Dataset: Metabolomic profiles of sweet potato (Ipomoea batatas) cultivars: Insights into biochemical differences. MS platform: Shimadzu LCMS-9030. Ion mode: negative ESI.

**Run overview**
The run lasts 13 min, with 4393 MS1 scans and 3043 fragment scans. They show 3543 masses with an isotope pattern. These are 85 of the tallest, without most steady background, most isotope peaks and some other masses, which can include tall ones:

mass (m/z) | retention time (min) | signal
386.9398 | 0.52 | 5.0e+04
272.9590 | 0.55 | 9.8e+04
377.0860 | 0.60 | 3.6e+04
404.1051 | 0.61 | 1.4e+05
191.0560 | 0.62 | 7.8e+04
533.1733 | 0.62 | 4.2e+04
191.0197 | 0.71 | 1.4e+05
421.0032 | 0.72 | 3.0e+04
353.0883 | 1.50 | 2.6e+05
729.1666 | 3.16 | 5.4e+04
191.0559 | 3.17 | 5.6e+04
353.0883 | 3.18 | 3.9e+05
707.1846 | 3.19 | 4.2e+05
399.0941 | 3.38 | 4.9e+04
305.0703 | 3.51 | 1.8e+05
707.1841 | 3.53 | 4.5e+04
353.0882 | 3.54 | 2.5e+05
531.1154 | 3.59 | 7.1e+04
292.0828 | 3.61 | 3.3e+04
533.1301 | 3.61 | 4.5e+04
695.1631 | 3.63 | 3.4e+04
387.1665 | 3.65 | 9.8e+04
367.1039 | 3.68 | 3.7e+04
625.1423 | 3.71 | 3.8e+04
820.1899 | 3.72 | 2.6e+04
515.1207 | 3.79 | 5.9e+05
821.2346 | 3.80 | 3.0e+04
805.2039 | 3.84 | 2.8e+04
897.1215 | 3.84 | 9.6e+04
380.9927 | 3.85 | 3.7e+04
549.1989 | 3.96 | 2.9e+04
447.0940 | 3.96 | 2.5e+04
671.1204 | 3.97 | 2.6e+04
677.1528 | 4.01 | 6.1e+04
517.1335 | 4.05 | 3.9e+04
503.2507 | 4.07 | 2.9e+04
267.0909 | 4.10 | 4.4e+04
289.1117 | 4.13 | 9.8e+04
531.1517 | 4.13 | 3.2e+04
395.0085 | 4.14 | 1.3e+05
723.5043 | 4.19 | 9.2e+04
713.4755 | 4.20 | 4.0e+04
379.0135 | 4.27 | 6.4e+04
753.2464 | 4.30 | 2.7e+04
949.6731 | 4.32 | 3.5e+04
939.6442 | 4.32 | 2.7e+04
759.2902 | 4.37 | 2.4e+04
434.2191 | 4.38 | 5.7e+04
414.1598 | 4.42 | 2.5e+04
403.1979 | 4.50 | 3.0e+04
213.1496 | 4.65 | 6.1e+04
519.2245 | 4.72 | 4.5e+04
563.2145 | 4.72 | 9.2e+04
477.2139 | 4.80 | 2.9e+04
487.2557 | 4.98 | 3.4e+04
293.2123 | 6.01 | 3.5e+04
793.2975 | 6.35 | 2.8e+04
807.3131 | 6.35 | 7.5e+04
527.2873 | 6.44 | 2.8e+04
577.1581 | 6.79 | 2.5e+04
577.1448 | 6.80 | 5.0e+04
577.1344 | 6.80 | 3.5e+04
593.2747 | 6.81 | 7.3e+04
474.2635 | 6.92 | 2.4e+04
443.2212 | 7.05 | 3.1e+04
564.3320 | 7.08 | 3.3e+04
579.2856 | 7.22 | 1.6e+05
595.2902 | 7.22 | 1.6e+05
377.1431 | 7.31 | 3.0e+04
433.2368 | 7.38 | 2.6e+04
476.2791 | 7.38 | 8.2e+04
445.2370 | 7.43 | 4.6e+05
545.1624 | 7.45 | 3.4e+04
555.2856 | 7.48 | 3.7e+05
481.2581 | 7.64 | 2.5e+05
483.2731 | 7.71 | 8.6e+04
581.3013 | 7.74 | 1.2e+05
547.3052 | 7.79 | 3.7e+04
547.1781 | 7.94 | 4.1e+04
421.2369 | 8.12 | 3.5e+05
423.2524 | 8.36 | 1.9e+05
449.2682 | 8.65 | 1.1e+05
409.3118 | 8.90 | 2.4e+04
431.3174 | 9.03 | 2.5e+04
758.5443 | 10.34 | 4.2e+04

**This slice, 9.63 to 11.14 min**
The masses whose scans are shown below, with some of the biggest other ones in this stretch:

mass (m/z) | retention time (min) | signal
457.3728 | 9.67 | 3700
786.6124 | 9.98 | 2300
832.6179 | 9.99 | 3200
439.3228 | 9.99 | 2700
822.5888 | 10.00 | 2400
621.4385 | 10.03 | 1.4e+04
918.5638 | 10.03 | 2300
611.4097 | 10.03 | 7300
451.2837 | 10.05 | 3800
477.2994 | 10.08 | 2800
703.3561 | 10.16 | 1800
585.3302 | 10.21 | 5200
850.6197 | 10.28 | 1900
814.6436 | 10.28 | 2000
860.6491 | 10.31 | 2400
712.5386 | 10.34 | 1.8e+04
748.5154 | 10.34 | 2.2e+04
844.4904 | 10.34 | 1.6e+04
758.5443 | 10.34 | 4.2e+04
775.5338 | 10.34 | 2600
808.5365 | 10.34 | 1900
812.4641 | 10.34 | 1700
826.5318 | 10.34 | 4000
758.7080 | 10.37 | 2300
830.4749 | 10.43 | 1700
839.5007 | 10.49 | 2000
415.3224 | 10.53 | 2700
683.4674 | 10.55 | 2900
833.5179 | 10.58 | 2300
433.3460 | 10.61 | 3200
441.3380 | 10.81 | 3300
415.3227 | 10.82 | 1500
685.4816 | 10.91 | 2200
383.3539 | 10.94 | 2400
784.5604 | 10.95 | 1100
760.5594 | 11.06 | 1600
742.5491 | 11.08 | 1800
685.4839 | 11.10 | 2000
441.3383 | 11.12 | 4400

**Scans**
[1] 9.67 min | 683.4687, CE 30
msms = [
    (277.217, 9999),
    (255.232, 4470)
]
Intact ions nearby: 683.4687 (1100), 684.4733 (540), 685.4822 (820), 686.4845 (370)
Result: Fragments: 277.217 C18H29O2-, 255.232 C16H31O2-. C38H68O8P-; most likely C38H69O8P as [M-H]-. No structure assigned. Confidence 0.98. Likely class: Glycerophospholipids.
Candidates for C38H69O8P [M-H]-, with the chance of each: CCCCCC=CCC=CCC=CCCCCC(=O)OC(COC(=O)CCCCCCCCCCCCCCC)COP(=O)(O)OC (in silico) (10%) | CCC=CCC=CCC=CCCCCCCCC(=O)OCC(COP(=O)(O)OC)OC(=O)CCCCCCCCCCCCCCC (in silico) (7%) | none of these (83%)

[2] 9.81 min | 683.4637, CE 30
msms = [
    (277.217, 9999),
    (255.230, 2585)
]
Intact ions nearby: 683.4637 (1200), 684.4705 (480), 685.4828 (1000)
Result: C38H68O8P-; most likely C38H69O8P as [M-H]-. No structure assigned. Confidence 0.98. Likely class: Glycerophospholipids.
Candidates for C38H69O8P [M-H]-, with the chance of each: CCC=CCC=CCC=CCCCCCCCC(=O)OC(COC(=O)CCCCCCCCCCCCCCC)COP(=O)(O)OC (28%) | CCC=CCC=CCC=CCCCCCCCC(=O)OCC(COP(=O)(O)OC)OC(=O)CCCCCCCCCCCCCCC (in silico) (4%) | none of these (68%)

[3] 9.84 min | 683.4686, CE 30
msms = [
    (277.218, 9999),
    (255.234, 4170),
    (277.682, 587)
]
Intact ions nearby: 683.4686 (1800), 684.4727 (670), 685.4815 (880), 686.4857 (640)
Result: Fragments: 277.218 C18H29O2-, 255.234 C16H31O2-. C38H68O8P-; most likely C38H69O8P as [M-H]-. No structure assigned. Confidence 0.98. Likely class: Glycerophospholipids.
Candidates for C38H69O8P [M-H]-, with the chance of each: CCCCCC=CCC=CCC=CCCCCC(=O)OC(COC(=O)CCCCCCCCCCCCCCC)COP(=O)(O)OC (in silico) (10%) | CCC=CCC=CCC=CCCCCCCCC(=O)OCC(COP(=O)(O)OC)OC(=O)CCCCCCCCCCCCCCC (in silico) (7%) | none of these (83%)

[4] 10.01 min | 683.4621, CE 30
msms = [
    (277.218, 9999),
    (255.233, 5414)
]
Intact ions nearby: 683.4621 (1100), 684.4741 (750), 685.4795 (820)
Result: Likely CCCCCCCCCCCCCCCC(=O)OCC(COP(=O)(O)OC)OC(=O)CCCCCCCCCCCCCCC or a close isomer (C36H71O8P, [M+Na-2H]-). Another ion of the same compound would help confirm this. Confidence 0.73.

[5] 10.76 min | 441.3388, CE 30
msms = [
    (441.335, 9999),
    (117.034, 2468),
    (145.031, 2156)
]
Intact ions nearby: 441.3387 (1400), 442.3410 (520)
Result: C29H45O3-; most likely C29H46O3 as [M-H]-. No structure assigned. A better scan would help confirm this. Confidence 0.92.
Candidates for C29H46O3 [M-H]-, with the chance of each: CCCCCCCCC=CCCCCCCCCCCOC(=O)C=Cc1ccc(O)cc1 (in silico) (11%) | none of these (89%)

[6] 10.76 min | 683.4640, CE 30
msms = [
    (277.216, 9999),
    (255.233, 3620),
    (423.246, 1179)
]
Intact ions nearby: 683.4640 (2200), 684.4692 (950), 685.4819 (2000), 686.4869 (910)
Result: Assigned product ions: 277.216 C18H29O2-, 255.233 C16H31O2-. C38H68O8P-; most likely C38H69O8P as [M-H]-. No structure assigned. Confidence 0.98. Likely class: Glycerophospholipids.
Candidates for C38H69O8P [M-H]-, with the chance of each: CCCCCC=CCC=CCC=CCCCCC(=O)OC(COC(=O)CCCCCCCCCCCCCCC)COP(=O)(O)OC (in silico) (10%) | CCC=CCC=CCC=CCCCCCCCC(=O)OCC(COP(=O)(O)OC)OC(=O)CCCCCCCCCCCCCCC (in silico) (7%) | none of these (83%)

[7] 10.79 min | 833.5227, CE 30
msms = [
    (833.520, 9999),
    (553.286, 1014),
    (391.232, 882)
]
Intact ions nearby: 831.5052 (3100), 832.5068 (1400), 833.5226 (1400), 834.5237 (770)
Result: Ion formula probably C43H78O13P-.

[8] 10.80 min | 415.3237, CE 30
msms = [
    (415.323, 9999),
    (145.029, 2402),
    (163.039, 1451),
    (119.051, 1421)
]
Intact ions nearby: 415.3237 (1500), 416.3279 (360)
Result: Fragment formulas: 163.039 C9H7O3-, 145.029 C9H5O2-, 119.051 C8H7O-. C27H43O3-; most likely C27H44O3 as [M-H]-. No structure assigned. Confidence 0.81. Likely class: Cinnamic acids and derivatives.
Candidates for C27H44O3 [M-H]-, with the chance of each: Octadecyl cis-p-coumarate, CCCCCCCCCCCCCCCCCCOC(=O)C=Cc1ccc(O)cc1 (43%) | octadecan-5-yl 3-(4-hydroxyphenyl)prop-2-enoate, CCCCCCCCCCCCCC(CCCC)OC(=O)C=Cc1ccc(O)cc1 (6%) | none of these (51%)

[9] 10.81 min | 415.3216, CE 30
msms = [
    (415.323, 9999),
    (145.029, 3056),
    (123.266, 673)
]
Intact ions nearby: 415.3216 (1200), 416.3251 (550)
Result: C27H43O3-; most likely C27H44O3 as [M-H]-. No structure assigned. A better scan would help confirm this. Confidence 0.76.
Candidates for C27H44O3 [M-H]-, with the chance of each: Octadecyl cis-p-coumarate, CCCCCCCCCCCCCCCCCCOC(=O)C=Cc1ccc(O)cc1 (31%) | octadecan-5-yl 3-(4-hydroxyphenyl)prop-2-enoate, CCCCCCCCCCCCCC(CCCC)OC(=O)C=Cc1ccc(O)cc1 (5%) | none of these (64%)

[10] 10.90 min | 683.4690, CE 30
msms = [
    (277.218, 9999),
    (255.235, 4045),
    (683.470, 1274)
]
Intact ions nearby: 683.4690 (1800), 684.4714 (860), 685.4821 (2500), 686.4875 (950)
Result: C38H68O8P-; most likely C38H69O8P as [M-H]-. No structure assigned. Confidence 0.98. Likely class: Glycerophospholipids.
Candidates for C38H69O8P [M-H]-, with the chance of each: CCCCCC=CCC=CCC=CCCCCC(=O)OC(COC(=O)CCCCCCCCCCCCCCC)COP(=O)(O)OC (in silico) (10%) | CCC=CCC=CCC=CCCCCCCCC(=O)OCC(COP(=O)(O)OC)OC(=O)CCCCCCCCCCCCCCC (in silico) (7%) | none of these (83%)

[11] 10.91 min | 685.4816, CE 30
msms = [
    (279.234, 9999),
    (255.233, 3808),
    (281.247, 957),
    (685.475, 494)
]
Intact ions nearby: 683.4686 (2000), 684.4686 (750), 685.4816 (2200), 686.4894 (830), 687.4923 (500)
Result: Fragments: 281.247 C18H33O2-, 255.233 C16H31O2-. C38H70O8P-; most likely C38H71O8P as [M-H]-. No structure assigned.

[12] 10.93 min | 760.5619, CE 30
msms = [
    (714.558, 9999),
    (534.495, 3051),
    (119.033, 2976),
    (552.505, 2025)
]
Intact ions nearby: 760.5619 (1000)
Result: Ion formula C41H78NO11-; adduct and structure open. A better scan would help confirm this.

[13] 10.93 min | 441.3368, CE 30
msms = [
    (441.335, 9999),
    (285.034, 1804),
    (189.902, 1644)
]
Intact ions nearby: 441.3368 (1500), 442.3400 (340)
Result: Ion formula probably C29H45O3-. A better scan would help confirm this.

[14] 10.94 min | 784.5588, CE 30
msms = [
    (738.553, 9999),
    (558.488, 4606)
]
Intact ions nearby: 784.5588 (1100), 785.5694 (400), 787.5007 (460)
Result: Fragment formulas: 738.553 C42H76NO9-, 558.488 C36H64NO3-. Ion formula probably C43H78NO11-. Confidence 0.83.

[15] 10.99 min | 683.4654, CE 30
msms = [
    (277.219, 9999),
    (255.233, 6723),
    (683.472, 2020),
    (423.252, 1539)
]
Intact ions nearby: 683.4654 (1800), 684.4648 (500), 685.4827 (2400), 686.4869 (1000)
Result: Fragments: 423.252 C20H40O7P-, 255.233 C16H31O2-. Ion formula C38H68O8P-; adduct and structure open.

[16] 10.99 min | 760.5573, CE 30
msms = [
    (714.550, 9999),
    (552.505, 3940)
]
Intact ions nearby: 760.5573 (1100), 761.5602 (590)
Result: Ion formula C41H78NO11-; adduct and structure open. Confidence 0.98.

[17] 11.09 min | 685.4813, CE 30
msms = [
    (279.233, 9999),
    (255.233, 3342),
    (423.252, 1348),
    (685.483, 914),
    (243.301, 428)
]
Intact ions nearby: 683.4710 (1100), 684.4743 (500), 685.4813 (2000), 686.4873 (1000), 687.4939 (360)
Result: Fragment formulas: 423.252 C20H40O7P-, 279.233 C18H31O2-, 255.233 C16H31O2-. CCCCCC=CCC=CCCCCCCCC(=O)OC(COC(=O)CCCCCCCCCCCCCCC)COP(=O)(O)OC or a close isomer (C38H71O8P, [M-H]-). Confidence 0.96. Likely class: Glycerophospholipids.
Candidates for C38H71O8P [M-H]-, with the chance of each: CCCCCC=CCC=CCCCCCCCC(=O)OC(COC(=O)CCCCCCCCCCCCCCC)COP(=O)(O)OC (16%) | CCCCCCCC=CCCCCCCCC(=O)OCC(COP(=O)(O)OC)OC(=O)CCCCCCCC=CCCCCCCC (5%) | CCCCCCC=CCC=CCCCCCCCC(=O)OC(COC(=O)CCCCCCCCCCCCCC)COP(=O)(O)OC (4%) | CCCCCC=CCC=CCCCCCCCC(=O)OCC(COP(=O)(O)OC)OC(=O)CCCCCCCCCCCCCCC (in silico) (3%) | none of these (72%)

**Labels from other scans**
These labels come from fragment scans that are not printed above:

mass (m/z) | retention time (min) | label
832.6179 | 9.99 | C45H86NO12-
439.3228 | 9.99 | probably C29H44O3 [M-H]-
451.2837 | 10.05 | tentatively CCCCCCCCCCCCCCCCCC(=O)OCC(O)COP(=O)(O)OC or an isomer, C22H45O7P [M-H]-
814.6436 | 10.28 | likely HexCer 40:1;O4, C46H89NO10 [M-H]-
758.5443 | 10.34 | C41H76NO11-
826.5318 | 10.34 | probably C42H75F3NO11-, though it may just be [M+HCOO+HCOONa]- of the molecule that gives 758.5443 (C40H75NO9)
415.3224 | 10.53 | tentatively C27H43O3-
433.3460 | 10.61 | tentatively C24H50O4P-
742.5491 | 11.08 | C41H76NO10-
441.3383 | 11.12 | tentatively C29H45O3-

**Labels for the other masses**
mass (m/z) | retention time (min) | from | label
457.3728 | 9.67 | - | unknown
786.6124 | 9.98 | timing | probably [M-H]- of the molecule that gives 832.6179 (C44H85NO10)
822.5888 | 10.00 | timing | probably [M+Cl]- of the molecule that gives 832.6179 (C44H85NO10)
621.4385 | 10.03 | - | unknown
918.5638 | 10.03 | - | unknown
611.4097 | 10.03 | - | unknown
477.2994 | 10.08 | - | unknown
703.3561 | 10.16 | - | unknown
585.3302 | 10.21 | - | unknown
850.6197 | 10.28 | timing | probably [M+Cl]- of the molecule that gives 814.6436 (likely HexCer 40:1;O4)
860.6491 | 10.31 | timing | probably [M+HCOO]- of the molecule that gives 814.6436 (likely HexCer 40:1;O4)
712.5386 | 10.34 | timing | probably [M-H]- of the molecule that gives 758.5443 (C40H75NO9)
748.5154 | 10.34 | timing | probably [M+Cl]- of the molecule that gives 758.5443 (C40H75NO9)
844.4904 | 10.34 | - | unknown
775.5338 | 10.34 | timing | probably [M+NO3]- of the molecule that gives 758.5443 (C40H75NO9)
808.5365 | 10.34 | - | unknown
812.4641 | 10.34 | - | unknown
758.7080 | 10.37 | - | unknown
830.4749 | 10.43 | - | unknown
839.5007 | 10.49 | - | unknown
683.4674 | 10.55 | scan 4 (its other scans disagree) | likely CCCCCCCCCCCCCCCC(=O)OCC(COP(=O)(O)OC)OC(=O)CCCCCCCCCCCCCCC or an isomer, C36H71O8P [M+Na-2H]-
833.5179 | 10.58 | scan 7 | tentatively C43H78O13P-
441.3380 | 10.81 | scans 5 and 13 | probably C29H46O3 [M-H]-
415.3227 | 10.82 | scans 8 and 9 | probably C27H44O3 [M-H]-
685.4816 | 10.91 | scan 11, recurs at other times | probably C38H71O8P [M-H]- (perhaps background, or a peak's tail)
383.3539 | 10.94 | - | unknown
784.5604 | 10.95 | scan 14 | tentatively C43H78NO11-
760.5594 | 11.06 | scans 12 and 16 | probably C41H78NO11-
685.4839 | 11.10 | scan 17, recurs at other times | CCCCCC=CCC=CCCCCCCCC(=O)OC(COC(=O)CCCCCCCCCCCCCCC)COP(=O)(O)OC or an isomer, C38H71O8P [M-H]- (perhaps background, or a peak's tail)

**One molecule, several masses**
- At 9.99 min, 3 masses probably come from one molecule, C44H85NO10: 832.6179 [M+HCOO]-, 786.6124 [M-H]- and 822.5888 [M+Cl]-.
- At 10.28 min, 3 masses probably come from one molecule, likely HexCer 40:1;O4 (C46H89NO10): 814.6436 [M-H]-, 860.6491 [M+HCOO]- and 850.6197 [M+Cl]-.
- At 10.34 min, 4 masses probably come from one molecule, C40H75NO9: 758.5443 [M+HCOO]-, 712.5386 [M-H]-, 748.5154 [M+Cl]- and 775.5338 [M+NO3]-.